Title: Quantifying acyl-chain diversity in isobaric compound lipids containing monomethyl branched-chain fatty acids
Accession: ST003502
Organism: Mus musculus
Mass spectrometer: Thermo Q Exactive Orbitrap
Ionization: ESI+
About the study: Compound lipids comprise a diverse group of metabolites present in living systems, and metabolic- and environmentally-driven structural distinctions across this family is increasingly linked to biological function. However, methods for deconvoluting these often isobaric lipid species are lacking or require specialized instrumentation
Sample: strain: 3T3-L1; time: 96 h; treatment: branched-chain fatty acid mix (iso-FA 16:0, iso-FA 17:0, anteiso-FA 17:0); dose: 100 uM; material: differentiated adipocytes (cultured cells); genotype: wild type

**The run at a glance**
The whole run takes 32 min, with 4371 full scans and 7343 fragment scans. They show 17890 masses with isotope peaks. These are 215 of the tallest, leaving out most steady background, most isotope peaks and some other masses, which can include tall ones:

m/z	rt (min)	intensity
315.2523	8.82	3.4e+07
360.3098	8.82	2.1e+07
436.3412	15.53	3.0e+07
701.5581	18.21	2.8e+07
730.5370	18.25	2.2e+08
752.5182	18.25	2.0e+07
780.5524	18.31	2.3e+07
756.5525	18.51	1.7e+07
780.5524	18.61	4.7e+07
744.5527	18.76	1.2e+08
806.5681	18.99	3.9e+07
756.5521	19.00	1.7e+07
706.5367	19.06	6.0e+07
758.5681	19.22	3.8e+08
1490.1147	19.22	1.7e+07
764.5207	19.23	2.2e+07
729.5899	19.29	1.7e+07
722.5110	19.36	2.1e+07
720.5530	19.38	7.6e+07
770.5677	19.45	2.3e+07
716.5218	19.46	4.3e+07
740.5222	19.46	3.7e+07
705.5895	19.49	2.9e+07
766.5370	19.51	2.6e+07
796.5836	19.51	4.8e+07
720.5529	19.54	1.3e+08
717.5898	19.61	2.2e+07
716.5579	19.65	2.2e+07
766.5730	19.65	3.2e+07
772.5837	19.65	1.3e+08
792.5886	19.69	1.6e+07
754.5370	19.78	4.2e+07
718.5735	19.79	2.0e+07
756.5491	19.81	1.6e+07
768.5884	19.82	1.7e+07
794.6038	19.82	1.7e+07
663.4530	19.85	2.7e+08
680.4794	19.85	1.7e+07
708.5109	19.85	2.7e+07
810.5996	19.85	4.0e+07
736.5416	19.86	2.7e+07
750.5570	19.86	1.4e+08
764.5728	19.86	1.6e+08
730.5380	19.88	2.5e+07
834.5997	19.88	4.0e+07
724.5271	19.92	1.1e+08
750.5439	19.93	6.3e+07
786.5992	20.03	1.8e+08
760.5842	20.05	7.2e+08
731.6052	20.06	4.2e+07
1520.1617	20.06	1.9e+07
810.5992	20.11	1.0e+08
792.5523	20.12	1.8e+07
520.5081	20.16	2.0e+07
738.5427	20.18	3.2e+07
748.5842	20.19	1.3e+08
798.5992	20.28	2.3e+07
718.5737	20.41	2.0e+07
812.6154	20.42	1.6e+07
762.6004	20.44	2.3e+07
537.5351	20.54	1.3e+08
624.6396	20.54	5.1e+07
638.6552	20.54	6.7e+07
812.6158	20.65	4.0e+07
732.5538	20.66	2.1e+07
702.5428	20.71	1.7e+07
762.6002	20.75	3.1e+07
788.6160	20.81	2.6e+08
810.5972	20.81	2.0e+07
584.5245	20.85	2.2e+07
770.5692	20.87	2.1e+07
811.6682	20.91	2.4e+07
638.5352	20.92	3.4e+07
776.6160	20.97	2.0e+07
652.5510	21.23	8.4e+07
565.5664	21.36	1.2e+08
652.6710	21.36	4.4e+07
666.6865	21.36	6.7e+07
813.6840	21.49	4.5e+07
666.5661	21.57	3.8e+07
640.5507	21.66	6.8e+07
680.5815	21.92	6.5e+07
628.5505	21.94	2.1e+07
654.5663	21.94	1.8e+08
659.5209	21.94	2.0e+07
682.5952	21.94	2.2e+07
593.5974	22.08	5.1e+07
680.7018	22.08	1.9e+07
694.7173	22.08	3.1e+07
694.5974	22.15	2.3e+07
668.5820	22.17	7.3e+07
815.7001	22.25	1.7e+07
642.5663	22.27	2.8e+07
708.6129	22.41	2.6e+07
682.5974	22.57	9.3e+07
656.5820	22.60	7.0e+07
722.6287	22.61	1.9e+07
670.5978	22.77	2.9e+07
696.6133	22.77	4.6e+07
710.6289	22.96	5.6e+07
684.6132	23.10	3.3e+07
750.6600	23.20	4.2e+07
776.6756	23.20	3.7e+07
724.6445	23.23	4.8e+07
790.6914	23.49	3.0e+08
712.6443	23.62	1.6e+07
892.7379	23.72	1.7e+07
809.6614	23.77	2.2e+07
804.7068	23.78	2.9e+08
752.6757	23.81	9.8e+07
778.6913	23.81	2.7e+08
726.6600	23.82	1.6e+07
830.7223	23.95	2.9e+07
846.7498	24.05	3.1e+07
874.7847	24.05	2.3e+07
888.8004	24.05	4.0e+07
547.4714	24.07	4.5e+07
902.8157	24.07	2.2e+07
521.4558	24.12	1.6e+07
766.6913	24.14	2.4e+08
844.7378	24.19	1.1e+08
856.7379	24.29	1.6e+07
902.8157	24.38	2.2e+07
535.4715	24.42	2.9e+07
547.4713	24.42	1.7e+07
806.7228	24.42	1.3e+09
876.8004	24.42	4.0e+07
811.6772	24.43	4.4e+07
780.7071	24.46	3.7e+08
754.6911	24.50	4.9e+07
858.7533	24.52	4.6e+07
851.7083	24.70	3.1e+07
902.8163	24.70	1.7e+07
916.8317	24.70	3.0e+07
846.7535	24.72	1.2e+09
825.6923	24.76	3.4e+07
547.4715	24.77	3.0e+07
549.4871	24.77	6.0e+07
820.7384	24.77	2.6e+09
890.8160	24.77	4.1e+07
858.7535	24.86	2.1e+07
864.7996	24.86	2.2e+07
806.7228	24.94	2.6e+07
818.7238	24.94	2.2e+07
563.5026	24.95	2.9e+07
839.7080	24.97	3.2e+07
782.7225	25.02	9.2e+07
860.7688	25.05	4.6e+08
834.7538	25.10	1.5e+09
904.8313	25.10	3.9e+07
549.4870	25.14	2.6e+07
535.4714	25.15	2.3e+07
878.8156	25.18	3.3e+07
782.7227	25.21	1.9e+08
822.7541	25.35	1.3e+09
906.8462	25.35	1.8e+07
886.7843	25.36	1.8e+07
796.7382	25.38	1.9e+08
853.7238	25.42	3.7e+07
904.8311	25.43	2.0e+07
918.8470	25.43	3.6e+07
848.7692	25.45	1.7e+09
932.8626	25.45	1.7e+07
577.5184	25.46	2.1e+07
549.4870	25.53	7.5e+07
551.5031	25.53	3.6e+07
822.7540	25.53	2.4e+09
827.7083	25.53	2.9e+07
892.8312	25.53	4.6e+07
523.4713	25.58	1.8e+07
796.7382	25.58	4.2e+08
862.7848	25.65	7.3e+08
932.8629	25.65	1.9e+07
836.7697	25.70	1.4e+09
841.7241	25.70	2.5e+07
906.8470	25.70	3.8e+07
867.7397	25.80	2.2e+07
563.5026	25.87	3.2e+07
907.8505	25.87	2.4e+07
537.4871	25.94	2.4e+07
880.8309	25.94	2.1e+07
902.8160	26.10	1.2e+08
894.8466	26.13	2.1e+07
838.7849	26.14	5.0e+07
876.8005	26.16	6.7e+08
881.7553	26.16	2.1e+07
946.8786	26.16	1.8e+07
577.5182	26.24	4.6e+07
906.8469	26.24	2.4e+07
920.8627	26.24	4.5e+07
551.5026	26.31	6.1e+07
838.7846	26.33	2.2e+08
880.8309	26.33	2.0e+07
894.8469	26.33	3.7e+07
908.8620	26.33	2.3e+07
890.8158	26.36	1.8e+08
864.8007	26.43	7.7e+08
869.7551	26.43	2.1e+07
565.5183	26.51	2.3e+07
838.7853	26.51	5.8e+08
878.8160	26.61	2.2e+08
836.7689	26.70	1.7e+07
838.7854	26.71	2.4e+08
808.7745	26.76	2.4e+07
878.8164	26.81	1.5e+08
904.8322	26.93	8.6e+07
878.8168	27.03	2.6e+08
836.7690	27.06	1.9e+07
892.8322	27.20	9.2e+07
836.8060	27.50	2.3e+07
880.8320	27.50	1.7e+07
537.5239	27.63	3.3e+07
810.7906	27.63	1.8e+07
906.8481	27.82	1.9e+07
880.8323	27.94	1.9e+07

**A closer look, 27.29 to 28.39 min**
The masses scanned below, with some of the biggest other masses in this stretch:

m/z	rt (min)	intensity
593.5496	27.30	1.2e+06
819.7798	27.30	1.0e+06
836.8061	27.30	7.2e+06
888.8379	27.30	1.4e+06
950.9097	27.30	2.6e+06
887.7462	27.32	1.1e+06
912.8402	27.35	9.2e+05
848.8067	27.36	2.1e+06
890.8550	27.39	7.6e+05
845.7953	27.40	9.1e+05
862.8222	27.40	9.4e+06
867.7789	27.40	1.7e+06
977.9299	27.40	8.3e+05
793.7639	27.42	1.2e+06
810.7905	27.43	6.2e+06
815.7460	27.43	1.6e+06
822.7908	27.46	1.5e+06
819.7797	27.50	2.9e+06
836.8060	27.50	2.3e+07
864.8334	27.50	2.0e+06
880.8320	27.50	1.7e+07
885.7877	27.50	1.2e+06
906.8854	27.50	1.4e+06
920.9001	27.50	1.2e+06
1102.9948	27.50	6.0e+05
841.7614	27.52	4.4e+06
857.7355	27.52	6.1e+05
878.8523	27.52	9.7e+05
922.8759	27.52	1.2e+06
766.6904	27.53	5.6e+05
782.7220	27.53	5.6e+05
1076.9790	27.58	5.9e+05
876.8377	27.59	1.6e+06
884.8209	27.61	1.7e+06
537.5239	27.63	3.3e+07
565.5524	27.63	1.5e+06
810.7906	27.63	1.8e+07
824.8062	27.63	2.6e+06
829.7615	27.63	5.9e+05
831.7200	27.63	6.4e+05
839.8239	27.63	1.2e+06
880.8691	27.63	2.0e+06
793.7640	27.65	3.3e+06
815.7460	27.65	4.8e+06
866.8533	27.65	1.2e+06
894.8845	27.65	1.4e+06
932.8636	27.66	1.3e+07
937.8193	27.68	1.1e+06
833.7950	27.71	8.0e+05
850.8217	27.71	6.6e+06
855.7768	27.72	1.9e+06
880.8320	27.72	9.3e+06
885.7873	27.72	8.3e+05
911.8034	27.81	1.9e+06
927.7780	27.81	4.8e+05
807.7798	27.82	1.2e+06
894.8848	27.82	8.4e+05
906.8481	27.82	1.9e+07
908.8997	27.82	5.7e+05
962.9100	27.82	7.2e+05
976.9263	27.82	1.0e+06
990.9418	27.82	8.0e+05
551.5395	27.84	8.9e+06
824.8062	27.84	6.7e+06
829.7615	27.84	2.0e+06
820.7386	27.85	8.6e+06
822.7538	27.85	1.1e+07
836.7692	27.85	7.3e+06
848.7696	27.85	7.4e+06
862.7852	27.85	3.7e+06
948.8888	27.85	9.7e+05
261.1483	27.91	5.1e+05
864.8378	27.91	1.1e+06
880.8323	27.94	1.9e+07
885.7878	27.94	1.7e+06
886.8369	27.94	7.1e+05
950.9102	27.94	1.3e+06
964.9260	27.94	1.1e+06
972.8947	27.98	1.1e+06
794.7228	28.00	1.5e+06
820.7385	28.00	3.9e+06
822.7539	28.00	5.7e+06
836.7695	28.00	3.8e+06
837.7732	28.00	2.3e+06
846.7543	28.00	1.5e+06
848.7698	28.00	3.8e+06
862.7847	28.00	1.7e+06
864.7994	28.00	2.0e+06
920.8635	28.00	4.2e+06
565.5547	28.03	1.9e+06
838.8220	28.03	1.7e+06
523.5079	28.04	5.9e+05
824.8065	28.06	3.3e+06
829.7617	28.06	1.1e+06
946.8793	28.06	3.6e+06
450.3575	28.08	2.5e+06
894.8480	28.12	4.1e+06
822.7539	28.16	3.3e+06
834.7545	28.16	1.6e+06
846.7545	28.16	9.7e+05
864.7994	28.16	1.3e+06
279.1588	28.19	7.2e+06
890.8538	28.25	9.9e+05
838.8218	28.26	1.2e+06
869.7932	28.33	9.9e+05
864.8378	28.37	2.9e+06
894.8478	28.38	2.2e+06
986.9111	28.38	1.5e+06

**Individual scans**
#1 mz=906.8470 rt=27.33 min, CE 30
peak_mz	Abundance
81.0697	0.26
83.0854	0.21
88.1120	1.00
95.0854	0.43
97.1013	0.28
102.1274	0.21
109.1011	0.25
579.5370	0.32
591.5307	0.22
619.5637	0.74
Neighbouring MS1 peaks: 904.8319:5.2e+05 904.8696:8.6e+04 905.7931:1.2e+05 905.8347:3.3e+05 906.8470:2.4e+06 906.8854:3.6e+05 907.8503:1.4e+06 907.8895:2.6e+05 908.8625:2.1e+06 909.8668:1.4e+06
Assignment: Ion formula C57H112NO6+; adduct and structure open.
Fragment ions: 81.0697 = C6H9+; 83.0854 = C6H11+; 95.0854 = C7H11+; 97.1013 = C7H13+; 109.1011 = C8H13+; 619.5637 = C40H75O4+

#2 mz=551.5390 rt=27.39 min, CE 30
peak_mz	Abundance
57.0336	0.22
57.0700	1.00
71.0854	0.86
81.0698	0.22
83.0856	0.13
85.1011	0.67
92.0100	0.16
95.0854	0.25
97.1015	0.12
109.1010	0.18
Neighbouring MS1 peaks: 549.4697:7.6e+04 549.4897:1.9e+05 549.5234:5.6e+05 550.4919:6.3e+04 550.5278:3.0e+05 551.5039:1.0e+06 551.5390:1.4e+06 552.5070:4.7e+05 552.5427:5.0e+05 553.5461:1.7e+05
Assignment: Formula only (level 4): C36H70O3, [M+H]+.
Fragment ions: 57.0336 = C3H5O+; 57.0700 = C4H9+; 71.0854 = C5H11+; 81.0698 = C6H9+; 83.0856 = C6H11+; 85.1011 = C6H13+; 95.0854 = C7H11+; 97.1015 = C7H13+; 109.1010 = C8H13+

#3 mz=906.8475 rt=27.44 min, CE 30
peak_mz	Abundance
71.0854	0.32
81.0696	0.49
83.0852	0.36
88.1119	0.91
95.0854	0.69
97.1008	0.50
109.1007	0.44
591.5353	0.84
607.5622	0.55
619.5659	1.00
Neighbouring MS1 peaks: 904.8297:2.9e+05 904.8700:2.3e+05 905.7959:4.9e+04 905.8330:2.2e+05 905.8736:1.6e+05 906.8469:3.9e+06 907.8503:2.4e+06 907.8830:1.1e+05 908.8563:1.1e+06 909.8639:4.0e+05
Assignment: Ion formula C57H112NO6+; adduct and structure open. Class: Glycerolipids.
Fragment ions: 71.0854 = C5H11+; 81.0696 = C6H9+; 83.0852 = C6H11+; 95.0854 = C7H11+; 97.1008 = C7H13+; 109.1007 = C8H13+; 591.5353 = C38H71O4+; 619.5659 = C40H75O4+

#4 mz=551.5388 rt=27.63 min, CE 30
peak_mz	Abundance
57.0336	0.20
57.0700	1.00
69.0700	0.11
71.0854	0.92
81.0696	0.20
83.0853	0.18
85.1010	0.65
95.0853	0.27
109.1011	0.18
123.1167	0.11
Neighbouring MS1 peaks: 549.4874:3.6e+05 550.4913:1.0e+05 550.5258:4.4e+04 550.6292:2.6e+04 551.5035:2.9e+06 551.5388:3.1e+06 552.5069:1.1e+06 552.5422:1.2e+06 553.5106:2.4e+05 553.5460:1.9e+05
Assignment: Best formula C36H70O3 as [M+H]+; not identified further.
Fragment ions: 57.0336 = C3H5O+; 57.0700 = C4H9+; 69.0700 = C5H9+; 71.0854 = C5H11+; 81.0696 = C6H9+; 83.0853 = C6H11+; 85.1010 = C6H13+; 95.0853 = C7H11+; 109.1011 = C8H13+; 123.1167 = C9H15+

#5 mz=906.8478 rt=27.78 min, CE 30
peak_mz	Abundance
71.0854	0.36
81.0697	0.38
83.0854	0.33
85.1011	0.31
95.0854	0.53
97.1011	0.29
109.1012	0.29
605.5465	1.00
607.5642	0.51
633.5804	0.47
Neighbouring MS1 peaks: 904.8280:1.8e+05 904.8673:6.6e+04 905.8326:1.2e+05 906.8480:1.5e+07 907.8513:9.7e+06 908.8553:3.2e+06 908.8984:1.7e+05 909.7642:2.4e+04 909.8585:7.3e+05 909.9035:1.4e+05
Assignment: Level 3: TG 54:1 | C57H108O6 | [M+NH4]+.
Fragment ions: 71.0854 = C5H11+; 81.0697 = C6H9+; 83.0854 = C6H11+; 85.1011 = C6H13+; 95.0854 = C7H11+; 97.1011 = C7H13+; 109.1012 = C8H13+; 607.5642 = C39H75O4+; 633.5804 = C41H77O4+

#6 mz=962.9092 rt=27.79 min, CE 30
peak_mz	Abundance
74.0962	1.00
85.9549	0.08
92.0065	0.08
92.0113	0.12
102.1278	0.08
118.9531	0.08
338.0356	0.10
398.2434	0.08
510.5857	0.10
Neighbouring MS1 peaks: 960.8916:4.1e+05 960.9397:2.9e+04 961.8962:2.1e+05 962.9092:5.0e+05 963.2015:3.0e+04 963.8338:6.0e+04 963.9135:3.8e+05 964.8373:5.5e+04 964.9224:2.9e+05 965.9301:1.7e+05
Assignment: Ion formula C61H120NO6+; adduct and structure open. Class: Glycerolipids.

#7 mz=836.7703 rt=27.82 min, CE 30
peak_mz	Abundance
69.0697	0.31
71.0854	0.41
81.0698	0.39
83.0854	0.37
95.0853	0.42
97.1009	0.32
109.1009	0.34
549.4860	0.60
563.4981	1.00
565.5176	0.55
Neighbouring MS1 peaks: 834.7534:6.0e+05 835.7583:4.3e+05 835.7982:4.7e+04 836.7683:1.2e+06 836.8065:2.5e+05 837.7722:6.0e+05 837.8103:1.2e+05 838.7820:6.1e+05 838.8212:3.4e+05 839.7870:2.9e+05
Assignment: [M+NH4]+ of TG 49:1, C52H98O6 (rule-based lipid annotation). Sum composition; the individual chains are not resolved.
Fragment ions: 69.0697 = C5H9+; 71.0854 = C5H11+; 81.0698 = C6H9+; 83.0854 = C6H11+; 95.0853 = C7H11+; 97.1009 = C7H13+; 109.1009 = C8H13+; 549.4860 = C35H65O4+; 565.5176 = C36H69O4+

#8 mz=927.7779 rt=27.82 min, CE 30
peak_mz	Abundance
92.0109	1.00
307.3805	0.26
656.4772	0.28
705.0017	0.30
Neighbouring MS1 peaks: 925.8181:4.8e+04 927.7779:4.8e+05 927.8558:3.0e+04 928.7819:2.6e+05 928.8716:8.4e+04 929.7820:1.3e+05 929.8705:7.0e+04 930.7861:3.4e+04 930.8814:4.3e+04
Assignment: Appears at about the same time as scan 5, and together they fit one molecule, C57H108O6, as [M+NH4]+ there and [M+K]+ here. The ion is then C57H108KO6+.
Fragment ions: 656.4772 = C39H69KO5+•

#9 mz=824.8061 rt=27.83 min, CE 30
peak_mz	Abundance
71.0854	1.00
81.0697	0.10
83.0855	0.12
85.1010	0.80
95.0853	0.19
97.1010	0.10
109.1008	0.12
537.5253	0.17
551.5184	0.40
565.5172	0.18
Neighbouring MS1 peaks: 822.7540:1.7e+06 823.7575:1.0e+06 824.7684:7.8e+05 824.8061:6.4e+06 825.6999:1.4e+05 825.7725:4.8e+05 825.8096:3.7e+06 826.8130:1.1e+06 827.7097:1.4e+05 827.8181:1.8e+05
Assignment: C52H106NO5+; most likely C52H102O5 as [M+NH4]+. No structure assigned.
Fragment ions: 71.0854 = C5H11+; 81.0697 = C6H9+; 83.0855 = C6H11+; 85.1010 = C6H13+; 95.0853 = C7H11+; 97.1010 = C7H13+; 109.1008 = C8H13+

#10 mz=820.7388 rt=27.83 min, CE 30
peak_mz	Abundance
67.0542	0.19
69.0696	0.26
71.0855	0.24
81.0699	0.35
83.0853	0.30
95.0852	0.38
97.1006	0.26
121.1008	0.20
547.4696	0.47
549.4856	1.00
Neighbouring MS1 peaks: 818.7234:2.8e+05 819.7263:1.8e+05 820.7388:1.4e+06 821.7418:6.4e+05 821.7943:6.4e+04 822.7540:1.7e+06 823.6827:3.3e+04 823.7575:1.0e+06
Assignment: Lipid: TG 48:2 (C51H94O6, [M+NH4]+). Only the total of carbons and double bonds is known.
Fragment ions: 67.0542 = C5H7+; 69.0696 = C5H9+; 71.0855 = C5H11+; 81.0699 = C6H9+; 83.0853 = C6H11+; 95.0852 = C7H11+; 97.1006 = C7H13+; 121.1008 = C9H13+; 547.4696 = C35H63O4+; 549.4856 = C35H65O4+

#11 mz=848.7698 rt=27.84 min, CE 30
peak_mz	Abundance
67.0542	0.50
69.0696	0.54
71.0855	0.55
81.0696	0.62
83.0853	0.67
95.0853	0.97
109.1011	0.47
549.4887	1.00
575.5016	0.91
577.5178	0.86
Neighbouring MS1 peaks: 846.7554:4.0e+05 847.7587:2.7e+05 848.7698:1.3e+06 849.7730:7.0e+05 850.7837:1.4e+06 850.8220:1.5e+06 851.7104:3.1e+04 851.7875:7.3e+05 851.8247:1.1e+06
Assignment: triacylglycerol; TG 50:2; C53H98O6; [M+NH4]+. Only the total of carbons and double bonds is known.
Fragment ions: 67.0542 = C5H7+; 69.0696 = C5H9+; 71.0855 = C5H11+; 81.0696 = C6H9+; 83.0853 = C6H11+; 95.0853 = C7H11+; 109.1011 = C8H13+; 575.5016 = C37H67O4+; 577.5178 = C37H69O4+

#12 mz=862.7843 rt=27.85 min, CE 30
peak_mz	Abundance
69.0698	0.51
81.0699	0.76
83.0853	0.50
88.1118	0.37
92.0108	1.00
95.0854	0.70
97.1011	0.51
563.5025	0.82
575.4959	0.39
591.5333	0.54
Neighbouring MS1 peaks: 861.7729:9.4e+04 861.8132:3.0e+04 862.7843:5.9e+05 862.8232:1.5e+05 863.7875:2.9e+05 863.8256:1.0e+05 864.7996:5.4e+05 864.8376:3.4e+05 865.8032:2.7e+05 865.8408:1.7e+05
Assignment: Ion formula C54H104NO6+; adduct and structure open. Class: Glycerolipids.
Fragment ions: 69.0698 = C5H9+; 81.0699 = C6H9+; 83.0853 = C6H11+; 95.0854 = C7H11+; 97.1011 = C7H13+; 563.5025 = C36H67O4+; 591.5333 = C38H71O4+

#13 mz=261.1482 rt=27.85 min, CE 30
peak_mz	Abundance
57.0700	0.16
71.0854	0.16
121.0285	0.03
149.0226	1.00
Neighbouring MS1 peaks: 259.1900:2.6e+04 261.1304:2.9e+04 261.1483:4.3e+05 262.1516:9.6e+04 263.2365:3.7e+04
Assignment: Ion formula C16H21O3+; adduct and structure open. Class: Benzene and substituted derivatives.
Fragment ions: 57.0700 = C4H9+; 71.0854 = C5H11+; 149.0226 = C8H5O3+

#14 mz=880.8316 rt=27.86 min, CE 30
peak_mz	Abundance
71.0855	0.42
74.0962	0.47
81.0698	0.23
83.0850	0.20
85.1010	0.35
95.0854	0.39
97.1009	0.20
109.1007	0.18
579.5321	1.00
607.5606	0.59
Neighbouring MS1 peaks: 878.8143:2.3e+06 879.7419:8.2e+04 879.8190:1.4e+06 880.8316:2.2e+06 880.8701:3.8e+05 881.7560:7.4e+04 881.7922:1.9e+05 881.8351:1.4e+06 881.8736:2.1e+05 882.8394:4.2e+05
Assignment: Ion formula C55H110NO6+; adduct and structure open.
Fragment ions: 71.0855 = C5H11+; 81.0698 = C6H9+; 83.0850 = C6H11+; 85.1010 = C6H13+; 95.0854 = C7H11+; 97.1009 = C7H13+; 109.1007 = C8H13+; 579.5321 = C37H71O4+

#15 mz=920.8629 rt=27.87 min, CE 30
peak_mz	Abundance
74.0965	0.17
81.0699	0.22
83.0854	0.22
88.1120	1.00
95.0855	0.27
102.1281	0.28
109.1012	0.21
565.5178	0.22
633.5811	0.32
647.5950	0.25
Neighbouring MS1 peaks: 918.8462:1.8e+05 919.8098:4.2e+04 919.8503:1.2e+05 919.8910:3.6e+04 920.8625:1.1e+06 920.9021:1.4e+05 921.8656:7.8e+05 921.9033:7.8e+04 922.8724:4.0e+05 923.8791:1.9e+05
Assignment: Ion formula C58H114NO6+; adduct and structure open. Class: Glycerolipids.
Fragment ions: 81.0699 = C6H9+; 83.0854 = C6H11+; 95.0855 = C7H11+; 109.1012 = C8H13+; 565.5178 = C36H69O4+; 633.5811 = C41H77O4+; 647.5950 = C42H79O4+

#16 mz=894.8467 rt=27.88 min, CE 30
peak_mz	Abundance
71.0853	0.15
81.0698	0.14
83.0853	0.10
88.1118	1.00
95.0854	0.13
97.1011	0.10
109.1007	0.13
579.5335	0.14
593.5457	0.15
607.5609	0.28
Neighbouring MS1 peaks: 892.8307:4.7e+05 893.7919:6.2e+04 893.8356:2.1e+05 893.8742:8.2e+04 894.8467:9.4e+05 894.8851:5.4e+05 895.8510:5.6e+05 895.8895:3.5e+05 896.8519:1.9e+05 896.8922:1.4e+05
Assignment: Ion formula C56H112NO6+; adduct and structure open. Class: Glycerolipids.
Fragment ions: 71.0853 = C5H11+; 81.0698 = C6H9+; 83.0853 = C6H11+; 95.0854 = C7H11+; 97.1011 = C7H13+; 109.1007 = C8H13+; 579.5335 = C37H71O4+

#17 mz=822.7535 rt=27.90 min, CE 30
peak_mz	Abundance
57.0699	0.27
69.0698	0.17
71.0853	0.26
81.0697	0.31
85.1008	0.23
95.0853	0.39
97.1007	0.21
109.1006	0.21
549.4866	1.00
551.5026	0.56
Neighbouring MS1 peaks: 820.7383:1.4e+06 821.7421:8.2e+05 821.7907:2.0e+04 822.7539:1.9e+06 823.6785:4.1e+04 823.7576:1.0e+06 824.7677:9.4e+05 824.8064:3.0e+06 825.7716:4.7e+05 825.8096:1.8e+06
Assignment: Lipid: TG 48:1 (C51H96O6, [M+NH4]+).
Fragment ions: 57.0699 = C4H9+; 69.0698 = C5H9+; 71.0853 = C5H11+; 81.0697 = C6H9+; 85.1008 = C6H13+; 95.0853 = C7H11+; 97.1007 = C7H13+; 109.1006 = C8H13+; 549.4866 = C35H65O4+; 551.5026 = C35H67O4+

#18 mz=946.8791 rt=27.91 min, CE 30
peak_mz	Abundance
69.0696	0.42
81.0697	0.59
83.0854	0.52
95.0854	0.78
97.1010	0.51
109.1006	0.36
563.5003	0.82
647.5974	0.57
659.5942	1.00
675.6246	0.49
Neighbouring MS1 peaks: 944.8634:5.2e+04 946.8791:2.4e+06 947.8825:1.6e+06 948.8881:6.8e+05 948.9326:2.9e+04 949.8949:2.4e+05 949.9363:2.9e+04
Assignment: Ion formula C60H116NO6+; adduct and structure open. Class: Glycerolipids.
Fragment ions: 69.0696 = C5H9+; 81.0697 = C6H9+; 83.0854 = C6H11+; 95.0854 = C7H11+; 97.1010 = C7H13+; 109.1006 = C8H13+; 563.5003 = C36H67O4+; 647.5974 = C42H79O4+; 659.5942 = C43H79O4+; 675.6246 = C44H83O4+

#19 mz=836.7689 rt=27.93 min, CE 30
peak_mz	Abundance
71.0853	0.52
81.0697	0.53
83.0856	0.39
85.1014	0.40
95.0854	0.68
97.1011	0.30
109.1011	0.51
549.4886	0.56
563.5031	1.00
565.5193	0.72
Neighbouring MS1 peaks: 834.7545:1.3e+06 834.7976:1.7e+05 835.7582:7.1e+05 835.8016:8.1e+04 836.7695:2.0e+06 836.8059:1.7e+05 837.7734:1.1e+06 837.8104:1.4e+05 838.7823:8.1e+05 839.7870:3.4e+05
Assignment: Lipid: TG 49:1 (C52H98O6, [M+NH4]+).
Fragment ions: 71.0853 = C5H11+; 81.0697 = C6H9+; 83.0856 = C6H11+; 85.1014 = C6H13+; 95.0854 = C7H11+; 97.1011 = C7H13+; 109.1011 = C8H13+; 563.5031 = C36H67O4+; 565.5193 = C36H69O4+

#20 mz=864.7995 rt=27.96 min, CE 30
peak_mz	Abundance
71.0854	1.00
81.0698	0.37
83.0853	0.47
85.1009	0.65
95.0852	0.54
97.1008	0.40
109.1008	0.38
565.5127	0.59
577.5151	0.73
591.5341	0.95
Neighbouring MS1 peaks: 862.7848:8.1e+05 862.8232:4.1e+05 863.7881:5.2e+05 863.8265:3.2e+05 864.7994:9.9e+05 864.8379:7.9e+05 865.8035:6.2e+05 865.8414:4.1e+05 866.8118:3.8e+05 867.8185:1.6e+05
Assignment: Ion formula C54H106NO6+; adduct and structure open. Class: Glycerolipids.
Fragment ions: 71.0854 = C5H11+; 81.0698 = C6H9+; 83.0853 = C6H11+; 85.1009 = C6H13+; 95.0852 = C7H11+; 97.1008 = C7H13+; 109.1008 = C8H13+; 591.5341 = C38H71O4+

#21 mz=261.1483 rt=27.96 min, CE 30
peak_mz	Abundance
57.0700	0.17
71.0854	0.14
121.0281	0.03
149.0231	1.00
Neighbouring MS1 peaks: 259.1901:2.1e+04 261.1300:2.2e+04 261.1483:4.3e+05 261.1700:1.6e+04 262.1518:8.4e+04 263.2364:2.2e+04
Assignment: Ion formula C16H21O3+; adduct and structure open. Class: Benzene and substituted derivatives.
Fragment ions: 57.0700 = C4H9+; 71.0854 = C5H11+; 149.0231 = C8H5O3+

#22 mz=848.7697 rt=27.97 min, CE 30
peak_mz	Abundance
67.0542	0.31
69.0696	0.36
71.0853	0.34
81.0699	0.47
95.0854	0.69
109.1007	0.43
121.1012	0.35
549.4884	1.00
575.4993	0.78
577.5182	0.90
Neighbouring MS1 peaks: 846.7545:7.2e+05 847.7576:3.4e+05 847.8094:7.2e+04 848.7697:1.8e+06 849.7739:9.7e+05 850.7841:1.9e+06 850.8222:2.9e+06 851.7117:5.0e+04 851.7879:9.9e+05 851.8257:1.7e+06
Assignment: Level 3: TG 50:2 | C53H98O6 | [M+NH4]+.
Fragment ions: 67.0542 = C5H7+; 69.0696 = C5H9+; 71.0853 = C5H11+; 81.0699 = C6H9+; 95.0854 = C7H11+; 109.1007 = C8H13+; 121.1012 = C9H13+; 577.5182 = C37H69O4+

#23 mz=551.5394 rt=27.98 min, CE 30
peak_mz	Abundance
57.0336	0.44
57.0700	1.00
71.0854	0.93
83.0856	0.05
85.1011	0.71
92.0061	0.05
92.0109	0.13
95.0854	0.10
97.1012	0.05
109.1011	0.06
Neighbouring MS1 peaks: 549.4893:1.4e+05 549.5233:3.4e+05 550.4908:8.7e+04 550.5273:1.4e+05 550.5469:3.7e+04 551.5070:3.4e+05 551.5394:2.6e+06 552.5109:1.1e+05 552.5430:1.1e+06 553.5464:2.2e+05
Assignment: The ion is best explained as C36H71O3+.
Fragment ions: 57.0336 = C3H5O+; 57.0700 = C4H9+; 71.0854 = C5H11+; 83.0856 = C6H11+; 85.1011 = C6H13+; 95.0854 = C7H11+; 97.1012 = C7H13+; 109.1011 = C8H13+

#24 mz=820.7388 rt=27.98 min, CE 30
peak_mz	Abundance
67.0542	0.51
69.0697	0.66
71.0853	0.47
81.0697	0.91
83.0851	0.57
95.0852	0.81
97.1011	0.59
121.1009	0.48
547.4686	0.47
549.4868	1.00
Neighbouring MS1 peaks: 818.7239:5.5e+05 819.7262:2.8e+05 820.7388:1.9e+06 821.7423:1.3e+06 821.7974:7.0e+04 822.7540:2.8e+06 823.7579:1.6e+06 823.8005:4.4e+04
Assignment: Ion formula C51H98NO6+; adduct and structure open.
Fragment ions: 67.0542 = C5H7+; 69.0697 = C5H9+; 71.0853 = C5H11+; 81.0697 = C6H9+; 83.0851 = C6H11+; 95.0852 = C7H11+; 97.1011 = C7H13+; 121.1009 = C9H13+; 549.4868 = C35H65O4+

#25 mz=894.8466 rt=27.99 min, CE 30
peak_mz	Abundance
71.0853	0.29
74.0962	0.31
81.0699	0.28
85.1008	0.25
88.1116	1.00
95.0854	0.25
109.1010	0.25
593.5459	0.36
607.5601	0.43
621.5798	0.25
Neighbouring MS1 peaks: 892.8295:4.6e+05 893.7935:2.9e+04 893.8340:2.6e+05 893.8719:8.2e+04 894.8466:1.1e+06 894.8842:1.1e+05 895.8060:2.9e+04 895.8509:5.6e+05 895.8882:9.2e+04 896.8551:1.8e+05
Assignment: Ion formula C56H112NO6+; adduct and structure open. Class: Glycerolipids.
Fragment ions: 71.0853 = C5H11+; 81.0699 = C6H9+; 85.1008 = C6H13+; 95.0854 = C7H11+; 109.1010 = C8H13+; 621.5798 = C40H77O4+

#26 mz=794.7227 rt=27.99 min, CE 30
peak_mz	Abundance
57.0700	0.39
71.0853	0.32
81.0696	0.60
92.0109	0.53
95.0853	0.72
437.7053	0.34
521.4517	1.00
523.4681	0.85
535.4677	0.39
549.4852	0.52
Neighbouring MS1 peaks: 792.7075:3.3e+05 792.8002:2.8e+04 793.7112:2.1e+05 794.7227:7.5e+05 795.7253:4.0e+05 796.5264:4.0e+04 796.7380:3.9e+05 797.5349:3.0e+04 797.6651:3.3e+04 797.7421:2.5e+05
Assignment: Level 3: TG 46:1 | C49H92O6 | [M+NH4]+. Only the total of carbons and double bonds is known.
Fragment ions: 57.0700 = C4H9+; 71.0853 = C5H11+; 81.0696 = C6H9+; 95.0853 = C7H11+; 549.4852 = C35H65O4+

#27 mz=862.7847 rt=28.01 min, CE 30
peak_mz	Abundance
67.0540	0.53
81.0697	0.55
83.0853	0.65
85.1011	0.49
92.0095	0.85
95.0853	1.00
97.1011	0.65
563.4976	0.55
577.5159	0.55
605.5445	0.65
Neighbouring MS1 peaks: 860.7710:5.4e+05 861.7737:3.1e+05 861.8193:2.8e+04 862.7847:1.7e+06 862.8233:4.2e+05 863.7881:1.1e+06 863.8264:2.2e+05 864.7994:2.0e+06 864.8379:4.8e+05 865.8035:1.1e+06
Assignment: [M+NH4]+ of TG 51:2, C54H100O6 (rule-based lipid annotation). Sum composition; the individual chains are not resolved.
Fragment ions: 67.0540 = C5H7+; 81.0697 = C6H9+; 83.0853 = C6H11+; 85.1011 = C6H13+; 95.0853 = C7H11+; 97.1011 = C7H13+; 577.5159 = C37H69O4+

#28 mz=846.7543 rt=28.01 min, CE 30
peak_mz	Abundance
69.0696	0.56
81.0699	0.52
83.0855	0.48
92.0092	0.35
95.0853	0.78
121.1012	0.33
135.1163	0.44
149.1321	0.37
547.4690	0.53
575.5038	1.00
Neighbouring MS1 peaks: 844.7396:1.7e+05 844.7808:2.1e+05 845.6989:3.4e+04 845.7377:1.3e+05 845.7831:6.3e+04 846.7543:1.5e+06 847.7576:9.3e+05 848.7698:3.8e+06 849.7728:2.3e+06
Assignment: C53H100NO6+; most likely C53H96O6 as [M+NH4]+. No structure assigned. Class: Glycerolipids.
Fragment ions: 69.0696 = C5H9+; 81.0699 = C6H9+; 83.0855 = C6H11+; 95.0853 = C7H11+; 121.1012 = C9H13+; 135.1163 = C10H15+; 149.1321 = C11H17+; 547.4690 = C35H63O4+; 575.5038 = C37H67O4+

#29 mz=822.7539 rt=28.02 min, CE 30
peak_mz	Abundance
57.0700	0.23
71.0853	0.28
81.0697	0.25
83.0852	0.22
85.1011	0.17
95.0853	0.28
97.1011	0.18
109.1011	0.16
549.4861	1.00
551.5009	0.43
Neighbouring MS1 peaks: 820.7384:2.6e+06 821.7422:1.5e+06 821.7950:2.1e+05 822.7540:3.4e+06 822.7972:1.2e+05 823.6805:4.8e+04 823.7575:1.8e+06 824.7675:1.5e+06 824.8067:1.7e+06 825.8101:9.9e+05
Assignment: Lipid: TG 48:1 (C51H96O6, [M+NH4]+). Only the total of carbons and double bonds is known.
Fragment ions: 57.0700 = C4H9+; 71.0853 = C5H11+; 81.0697 = C6H9+; 83.0852 = C6H11+; 85.1011 = C6H13+; 95.0853 = C7H11+; 97.1011 = C7H13+; 109.1011 = C8H13+; 549.4861 = C35H65O4+; 551.5009 = C35H67O4+

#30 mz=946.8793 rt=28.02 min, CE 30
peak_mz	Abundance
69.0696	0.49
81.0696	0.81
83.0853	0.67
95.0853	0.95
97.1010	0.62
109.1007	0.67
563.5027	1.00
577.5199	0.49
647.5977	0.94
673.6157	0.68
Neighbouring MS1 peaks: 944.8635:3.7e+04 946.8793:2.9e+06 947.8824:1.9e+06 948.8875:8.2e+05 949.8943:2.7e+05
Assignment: Ion formula C60H116NO6+; adduct and structure open. Class: Glycerolipids.
Fragment ions: 69.0696 = C5H9+; 81.0696 = C6H9+; 83.0853 = C6H11+; 95.0853 = C7H11+; 97.1010 = C7H13+; 109.1007 = C8H13+; 563.5027 = C36H67O4+; 647.5977 = C42H79O4+

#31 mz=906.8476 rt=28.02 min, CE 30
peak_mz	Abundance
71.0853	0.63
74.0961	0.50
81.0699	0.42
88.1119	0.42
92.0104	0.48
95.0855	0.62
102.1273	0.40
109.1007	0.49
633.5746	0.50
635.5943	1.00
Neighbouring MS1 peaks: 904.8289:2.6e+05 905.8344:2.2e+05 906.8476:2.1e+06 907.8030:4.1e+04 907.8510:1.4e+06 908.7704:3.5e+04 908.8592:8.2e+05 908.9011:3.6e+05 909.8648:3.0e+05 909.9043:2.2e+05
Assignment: Ion formula C57H112NO6+; adduct and structure open. Class: Glycerolipids.
Fragment ions: 71.0853 = C5H11+; 81.0699 = C6H9+; 95.0855 = C7H11+; 109.1007 = C8H13+; 635.5943 = C41H79O4+

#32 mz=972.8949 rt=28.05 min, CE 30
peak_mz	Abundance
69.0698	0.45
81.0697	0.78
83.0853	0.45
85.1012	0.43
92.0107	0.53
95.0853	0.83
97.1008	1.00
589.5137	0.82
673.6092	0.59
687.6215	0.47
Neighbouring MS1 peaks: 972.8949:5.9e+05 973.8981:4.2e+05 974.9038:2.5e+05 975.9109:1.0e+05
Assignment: Ion formula C62H118NO6+; adduct and structure open. Class: Glycerolipids.
Fragment ions: 69.0698 = C5H9+; 81.0697 = C6H9+; 83.0853 = C6H11+; 85.1012 = C6H13+; 95.0853 = C7H11+; 97.1008 = C7H13+; 673.6092 = C44H81O4+

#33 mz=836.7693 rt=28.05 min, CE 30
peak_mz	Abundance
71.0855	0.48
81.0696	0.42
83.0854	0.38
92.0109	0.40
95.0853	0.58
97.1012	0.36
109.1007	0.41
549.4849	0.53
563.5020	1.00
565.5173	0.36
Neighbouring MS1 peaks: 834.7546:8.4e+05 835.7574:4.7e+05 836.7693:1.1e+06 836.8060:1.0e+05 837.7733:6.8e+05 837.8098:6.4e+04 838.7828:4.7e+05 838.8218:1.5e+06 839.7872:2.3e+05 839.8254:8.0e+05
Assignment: Level 3: TG 49:1 | C52H98O6 | [M+NH4]+.
Fragment ions: 71.0855 = C5H11+; 81.0696 = C6H9+; 83.0854 = C6H11+; 95.0853 = C7H11+; 97.1012 = C7H13+; 109.1007 = C8H13+; 549.4849 = C35H65O4+; 563.5020 = C36H67O4+; 565.5173 = C36H69O4+

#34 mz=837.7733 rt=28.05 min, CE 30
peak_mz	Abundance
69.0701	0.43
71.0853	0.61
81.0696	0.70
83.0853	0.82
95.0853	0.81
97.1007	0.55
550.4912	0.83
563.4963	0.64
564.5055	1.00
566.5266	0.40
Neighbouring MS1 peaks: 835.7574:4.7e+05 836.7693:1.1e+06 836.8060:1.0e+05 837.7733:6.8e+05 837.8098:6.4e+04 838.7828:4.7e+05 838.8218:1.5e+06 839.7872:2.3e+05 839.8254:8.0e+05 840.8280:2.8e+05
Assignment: Ion formula C52H102NO6+; adduct and structure open. Class: Glycerolipids. What was isolated is the M+1 isotope of that ion.

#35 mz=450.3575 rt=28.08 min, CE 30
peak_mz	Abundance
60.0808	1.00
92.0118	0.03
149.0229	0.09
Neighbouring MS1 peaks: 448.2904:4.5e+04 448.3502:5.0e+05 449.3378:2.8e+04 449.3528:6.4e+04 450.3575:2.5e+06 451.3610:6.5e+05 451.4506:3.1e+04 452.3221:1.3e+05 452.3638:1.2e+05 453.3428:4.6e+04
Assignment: Ion formula C27H48NO4+; adduct and structure open.
Fragment ions: 60.0808 = C3H10N+; 149.0229 = C8H5O3+

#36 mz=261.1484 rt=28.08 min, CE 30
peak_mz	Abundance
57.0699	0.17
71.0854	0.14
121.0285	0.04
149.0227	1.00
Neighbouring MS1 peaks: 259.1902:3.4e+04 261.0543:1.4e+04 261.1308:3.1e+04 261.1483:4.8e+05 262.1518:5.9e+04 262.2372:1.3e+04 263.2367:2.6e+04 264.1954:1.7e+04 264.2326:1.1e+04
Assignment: Ion formula C16H21O3+; adduct and structure open. Class: Benzene and substituted derivatives.
Fragment ions: 57.0699 = C4H9+; 71.0854 = C5H11+; 121.0285 = C7H5O2+; 149.0227 = C8H5O3+

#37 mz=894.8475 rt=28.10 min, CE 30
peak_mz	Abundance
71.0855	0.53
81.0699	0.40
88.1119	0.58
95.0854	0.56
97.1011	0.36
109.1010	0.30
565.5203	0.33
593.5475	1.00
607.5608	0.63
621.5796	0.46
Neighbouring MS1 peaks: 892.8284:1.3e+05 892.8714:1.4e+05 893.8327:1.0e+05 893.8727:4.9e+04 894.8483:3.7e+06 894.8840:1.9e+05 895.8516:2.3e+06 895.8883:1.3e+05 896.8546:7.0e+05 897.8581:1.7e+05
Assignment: Ion formula C56H112NO6+; adduct and structure open.
Fragment ions: 71.0855 = C5H11+; 81.0699 = C6H9+; 95.0854 = C7H11+; 97.1011 = C7H13+; 109.1010 = C8H13+; 593.5475 = C38H73O4+; 621.5796 = C40H77O4+

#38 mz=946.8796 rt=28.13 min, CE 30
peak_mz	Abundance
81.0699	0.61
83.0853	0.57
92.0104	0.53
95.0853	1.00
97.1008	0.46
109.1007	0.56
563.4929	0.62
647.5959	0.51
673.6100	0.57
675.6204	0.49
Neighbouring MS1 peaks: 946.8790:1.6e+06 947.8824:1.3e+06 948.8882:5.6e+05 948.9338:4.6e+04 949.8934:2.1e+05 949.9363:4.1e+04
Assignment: C60H116NO6+; most likely C60H112O6 as [M+NH4]+. No structure assigned.
Fragment ions: 81.0699 = C6H9+; 83.0853 = C6H11+; 95.0853 = C7H11+; 97.1008 = C7H13+; 109.1007 = C8H13+; 647.5959 = C42H79O4+; 673.6100 = C44H81O4+

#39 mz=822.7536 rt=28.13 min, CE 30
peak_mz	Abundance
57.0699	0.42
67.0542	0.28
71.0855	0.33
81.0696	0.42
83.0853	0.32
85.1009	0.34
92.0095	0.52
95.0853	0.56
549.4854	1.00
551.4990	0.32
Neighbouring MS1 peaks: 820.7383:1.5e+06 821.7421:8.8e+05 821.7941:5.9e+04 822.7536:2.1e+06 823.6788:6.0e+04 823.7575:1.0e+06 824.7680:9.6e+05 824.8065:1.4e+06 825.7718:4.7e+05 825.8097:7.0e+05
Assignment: Level 3: TG 48:1 | C51H96O6 | [M+NH4]+. Sum composition; the individual chains are not resolved.
Fragment ions: 57.0699 = C4H9+; 67.0542 = C5H7+; 71.0855 = C5H11+; 81.0696 = C6H9+; 83.0853 = C6H11+; 85.1009 = C6H13+; 95.0853 = C7H11+; 549.4854 = C35H65O4+

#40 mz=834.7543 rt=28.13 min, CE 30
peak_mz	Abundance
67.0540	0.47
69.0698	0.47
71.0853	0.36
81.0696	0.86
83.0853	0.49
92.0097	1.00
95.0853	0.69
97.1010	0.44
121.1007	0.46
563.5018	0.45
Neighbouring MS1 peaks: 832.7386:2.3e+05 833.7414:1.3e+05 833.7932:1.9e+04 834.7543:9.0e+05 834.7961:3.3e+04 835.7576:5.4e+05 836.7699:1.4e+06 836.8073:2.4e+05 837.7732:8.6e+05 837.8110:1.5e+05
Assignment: Best ion formula, uncertain: C52H100NO6+.
Fragment ions: 67.0540 = C5H7+; 69.0698 = C5H9+; 71.0853 = C5H11+; 81.0696 = C6H9+; 83.0853 = C6H11+; 95.0853 = C7H11+; 97.1010 = C7H13+; 121.1007 = C9H13+; 563.5018 = C36H67O4+

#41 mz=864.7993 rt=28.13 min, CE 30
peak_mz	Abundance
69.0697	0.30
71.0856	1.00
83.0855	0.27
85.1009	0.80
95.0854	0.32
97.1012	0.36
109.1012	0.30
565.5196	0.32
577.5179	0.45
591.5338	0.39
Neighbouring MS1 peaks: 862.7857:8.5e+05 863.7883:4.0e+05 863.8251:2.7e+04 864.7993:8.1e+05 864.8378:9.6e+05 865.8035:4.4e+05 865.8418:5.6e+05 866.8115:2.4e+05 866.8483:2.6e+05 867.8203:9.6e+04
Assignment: Best ion formula, uncertain: C54H106NO6+.
Fragment ions: 69.0697 = C5H9+; 71.0856 = C5H11+; 83.0855 = C6H11+; 85.1009 = C6H13+; 95.0854 = C7H11+; 97.1012 = C7H13+; 109.1012 = C8H13+; 565.5196 = C36H69O4+; 577.5179 = C37H69O4+; 591.5338 = C38H71O4+

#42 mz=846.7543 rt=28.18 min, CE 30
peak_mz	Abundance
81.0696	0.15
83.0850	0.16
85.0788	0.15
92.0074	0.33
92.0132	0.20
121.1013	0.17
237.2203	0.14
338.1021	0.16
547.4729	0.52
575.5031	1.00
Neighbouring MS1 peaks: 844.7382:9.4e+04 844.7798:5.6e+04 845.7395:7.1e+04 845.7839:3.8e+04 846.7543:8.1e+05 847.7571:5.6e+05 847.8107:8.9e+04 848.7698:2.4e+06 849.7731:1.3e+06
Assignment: C53H100NO6+; most likely C53H96O6 as [M+NH4]+. No structure assigned. Class: Glycerolipids.
Fragment ions: 81.0696 = C6H9+; 83.0850 = C6H11+; 121.1013 = C9H13+; 237.2203 = C16H29O+; 575.5031 = C37H67O4+

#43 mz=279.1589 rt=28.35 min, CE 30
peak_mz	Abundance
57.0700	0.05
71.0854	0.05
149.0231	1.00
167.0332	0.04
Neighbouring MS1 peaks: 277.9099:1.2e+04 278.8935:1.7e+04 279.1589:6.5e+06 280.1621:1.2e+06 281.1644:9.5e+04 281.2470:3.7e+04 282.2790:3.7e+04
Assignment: [M+H]+ of C16H22O4; best candidate, uncertain: MEHP, CCCCC(CC)COC(=O)c1ccccc1C(=O)O.
Candidates for C16H22O4 [M+H]+, with the chance of each: 0.66 MEHP, CCCCC(CC)COC(=O)c1ccccc1C(=O)O; 0.04 Octyl hydrogen phthalate, CCCCCCCCOC(=O)c1ccccc1C(=O)O; 0.30 other
Fragment ions: 57.0700 = C4H9+; 71.0854 = C5H11+; 149.0231 = C8H5O3+

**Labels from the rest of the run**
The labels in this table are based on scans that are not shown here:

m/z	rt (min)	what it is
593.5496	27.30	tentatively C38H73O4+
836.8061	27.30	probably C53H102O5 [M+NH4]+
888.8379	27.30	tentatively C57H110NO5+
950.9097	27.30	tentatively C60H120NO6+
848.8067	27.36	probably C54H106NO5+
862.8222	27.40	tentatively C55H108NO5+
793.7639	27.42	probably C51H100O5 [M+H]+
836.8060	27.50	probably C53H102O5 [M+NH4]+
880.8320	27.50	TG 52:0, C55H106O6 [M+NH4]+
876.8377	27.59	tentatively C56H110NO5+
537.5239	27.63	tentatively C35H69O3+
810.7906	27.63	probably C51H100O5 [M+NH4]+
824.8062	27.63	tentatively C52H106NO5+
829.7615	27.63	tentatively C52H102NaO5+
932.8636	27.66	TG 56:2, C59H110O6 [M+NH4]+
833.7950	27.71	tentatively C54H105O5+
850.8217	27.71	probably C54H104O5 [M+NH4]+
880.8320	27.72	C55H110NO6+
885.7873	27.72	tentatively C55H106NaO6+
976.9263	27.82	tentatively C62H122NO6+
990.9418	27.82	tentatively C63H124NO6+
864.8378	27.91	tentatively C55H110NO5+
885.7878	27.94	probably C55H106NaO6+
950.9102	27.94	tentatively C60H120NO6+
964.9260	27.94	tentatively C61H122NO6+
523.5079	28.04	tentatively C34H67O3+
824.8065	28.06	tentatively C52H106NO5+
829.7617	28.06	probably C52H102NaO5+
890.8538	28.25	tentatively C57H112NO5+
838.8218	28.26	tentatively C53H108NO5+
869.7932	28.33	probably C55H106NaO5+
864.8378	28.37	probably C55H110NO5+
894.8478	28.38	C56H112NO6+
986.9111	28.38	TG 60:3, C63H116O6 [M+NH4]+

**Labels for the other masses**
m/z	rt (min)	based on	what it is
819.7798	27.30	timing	probably [M+H]+ of the molecule that gives 836.8061 (C53H102O5)
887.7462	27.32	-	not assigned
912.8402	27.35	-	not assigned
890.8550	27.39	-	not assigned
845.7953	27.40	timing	probably [M+H]+ of the molecule that gives 862.8222 (tentatively C55H104O5)
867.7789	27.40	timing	probably [M+Na]+ of the molecule that gives 862.8222 (tentatively C55H104O5)
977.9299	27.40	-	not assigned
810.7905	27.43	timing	probably [M+NH4]+ of the molecule that gives 793.7639 (C51H100O5)
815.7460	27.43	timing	probably [M+Na]+ of the molecule that gives 793.7639 (C51H100O5)
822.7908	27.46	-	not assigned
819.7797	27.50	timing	probably [M+H]+ of the molecule that gives 836.8060 (C53H102O5)
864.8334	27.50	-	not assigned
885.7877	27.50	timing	probably [M+Na]+ of the molecule that gives 880.8320 (TG 52:0)
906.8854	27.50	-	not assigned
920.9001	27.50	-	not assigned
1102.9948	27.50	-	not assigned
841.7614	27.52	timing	probably [M+Na]+ of the molecule that gives 836.8060 (C53H102O5)
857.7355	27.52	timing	probably [M+K]+ of the molecule that gives 836.8060 (C53H102O5)
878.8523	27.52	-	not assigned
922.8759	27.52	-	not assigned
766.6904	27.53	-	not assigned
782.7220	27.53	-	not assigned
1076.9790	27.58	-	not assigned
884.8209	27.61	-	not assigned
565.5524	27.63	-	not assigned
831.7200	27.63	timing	probably [M+K]+ of the molecule that gives 810.7906 (C51H100O5)
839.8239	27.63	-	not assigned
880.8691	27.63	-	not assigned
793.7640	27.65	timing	probably [M+H]+ of the molecule that gives 810.7906 (C51H100O5)
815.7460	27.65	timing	probably [M+Na]+ of the molecule that gives 810.7906 (C51H100O5)
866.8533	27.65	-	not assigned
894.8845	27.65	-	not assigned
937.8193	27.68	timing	probably [M+Na]+ of the molecule that gives 932.8636 (TG 56:2)
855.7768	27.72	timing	probably [M+Na]+ of the molecule that gives 850.8217 (C54H104O5)
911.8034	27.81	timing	probably [M+Na]+ of the molecule that gives 906.8481 (TG 54:1)
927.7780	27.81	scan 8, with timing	probably [M+K]+ of the molecule that gives 906.8481 (TG 54:1)
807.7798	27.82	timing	probably [M+H]+ of the molecule that gives 824.8062 (C52H102O5)
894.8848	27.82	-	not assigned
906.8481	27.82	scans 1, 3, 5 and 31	TG 54:1, C57H108O6 [M+NH4]+
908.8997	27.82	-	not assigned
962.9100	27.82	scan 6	C61H120NO6+
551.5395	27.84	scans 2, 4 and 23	probably C36H70O3 [M+H]+
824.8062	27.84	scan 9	probably C52H102O5 [M+NH4]+
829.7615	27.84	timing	probably [M+Na]+ of the molecule that gives 824.8062 (C52H102O5)
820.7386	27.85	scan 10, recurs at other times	TG 48:2, C51H94O6 [M+NH4]+ (perhaps background, or a peak's tail)
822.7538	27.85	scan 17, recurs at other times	TG 48:1, C51H96O6 [M+NH4]+ (perhaps background, or a peak's tail)
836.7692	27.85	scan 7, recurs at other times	TG 49:1, C52H98O6 [M+NH4]+ (perhaps background, or a peak's tail)
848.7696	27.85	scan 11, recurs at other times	TG 50:2, C53H98O6 [M+NH4]+ (perhaps background, or a peak's tail)
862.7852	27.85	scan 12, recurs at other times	C54H104NO6+ (perhaps background, or a peak's tail)
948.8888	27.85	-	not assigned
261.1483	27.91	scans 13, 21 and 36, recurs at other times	C16H21O3+ (perhaps background, or a peak's tail)
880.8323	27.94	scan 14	C55H110NO6+
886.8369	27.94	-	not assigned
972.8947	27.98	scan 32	C62H118NO6+
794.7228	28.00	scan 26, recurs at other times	TG 46:1, C49H92O6 [M+NH4]+ (perhaps background, or a peak's tail)
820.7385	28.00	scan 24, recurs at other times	C51H98NO6+ (perhaps background, or a peak's tail)
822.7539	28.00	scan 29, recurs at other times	TG 48:1, C51H96O6 [M+NH4]+ (perhaps background, or a peak's tail)
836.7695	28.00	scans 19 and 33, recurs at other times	TG 49:1, C52H98O6 [M+NH4]+ (perhaps background, or a peak's tail)
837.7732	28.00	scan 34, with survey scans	probably an isotope peak of 836.7695
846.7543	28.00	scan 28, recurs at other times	probably C53H96O6 [M+NH4]+ (perhaps background, or a peak's tail)
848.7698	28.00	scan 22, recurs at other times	TG 50:2, C53H98O6 [M+NH4]+ (perhaps background, or a peak's tail)
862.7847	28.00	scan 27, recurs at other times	TG 51:2, C54H100O6 [M+NH4]+ (perhaps background, or a peak's tail)
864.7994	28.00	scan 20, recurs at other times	C54H106NO6+ (perhaps background, or a peak's tail)
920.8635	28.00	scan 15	C58H114NO6+
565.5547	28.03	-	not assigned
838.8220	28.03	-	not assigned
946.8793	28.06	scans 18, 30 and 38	probably C60H112O6 [M+NH4]+
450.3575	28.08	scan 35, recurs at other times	C27H48NO4+ (perhaps background, or a peak's tail)
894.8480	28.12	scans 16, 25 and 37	C56H112NO6+
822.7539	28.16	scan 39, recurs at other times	TG 48:1, C51H96O6 [M+NH4]+ (perhaps background, or a peak's tail)
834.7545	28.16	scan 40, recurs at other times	tentatively C52H100NO6+ (perhaps background, or a peak's tail)
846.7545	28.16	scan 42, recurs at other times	probably C53H96O6 [M+NH4]+ (perhaps background, or a peak's tail)
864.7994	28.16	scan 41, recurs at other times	tentatively C54H106NO6+ (perhaps background, or a peak's tail)
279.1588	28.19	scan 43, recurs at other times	tentatively MEHP, C16H22O4 [M+H]+, usually a lab contaminant (perhaps background, or a peak's tail)

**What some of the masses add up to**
- At 27.30 min, 2 masses probably come from one molecule, C53H102O5: 836.8061 [M+NH4]+ and 819.7798 [M+H]+.
- At 27.40 min, 3 masses probably come from one molecule, C55H104O5: 862.8222 [M+NH4]+, 845.7953 [M+H]+ and 867.7789 [M+Na]+.
- At 27.42 min, 3 masses probably come from one molecule, C51H100O5: 793.7639 [M+H]+, 815.7460 [M+Na]+ and 810.7905 [M+NH4]+.
- At 27.50 min, 2 masses probably come from one molecule, TG 52:0 (C55H106O6): 880.8320 [M+NH4]+ and 885.7877 [M+Na]+.
- At 27.50 min, 4 masses probably come from one molecule, C53H102O5: 836.8060 [M+NH4]+, 819.7797 [M+H]+, 841.7614 [M+Na]+ and 857.7355 [M+K]+.
- At 27.63 min, 4 masses probably come from one molecule, C51H100O5: 810.7906 [M+NH4]+, 793.7640 [M+H]+, 815.7460 [M+Na]+ and 831.7200 [M+K]+.
- At 27.66 min, 2 masses probably come from one molecule, TG 56:2 (C59H110O6): 932.8636 [M+NH4]+ and 937.8193 [M+Na]+.
- At 27.71 min, 2 masses probably come from one molecule, C54H104O5: 850.8217 [M+NH4]+ and 855.7768 [M+Na]+.
- At 27.82 min, 3 masses probably come from one molecule, TG 54:1 (C57H108O6): 906.8481 [M+NH4]+, 911.8034 [M+Na]+ and 927.7780 [M+K]+.
- At 27.84 min, 3 masses probably come from one molecule, C52H102O5: 824.8062 [M+NH4]+, 807.7798 [M+H]+ and 829.7615 [M+Na]+.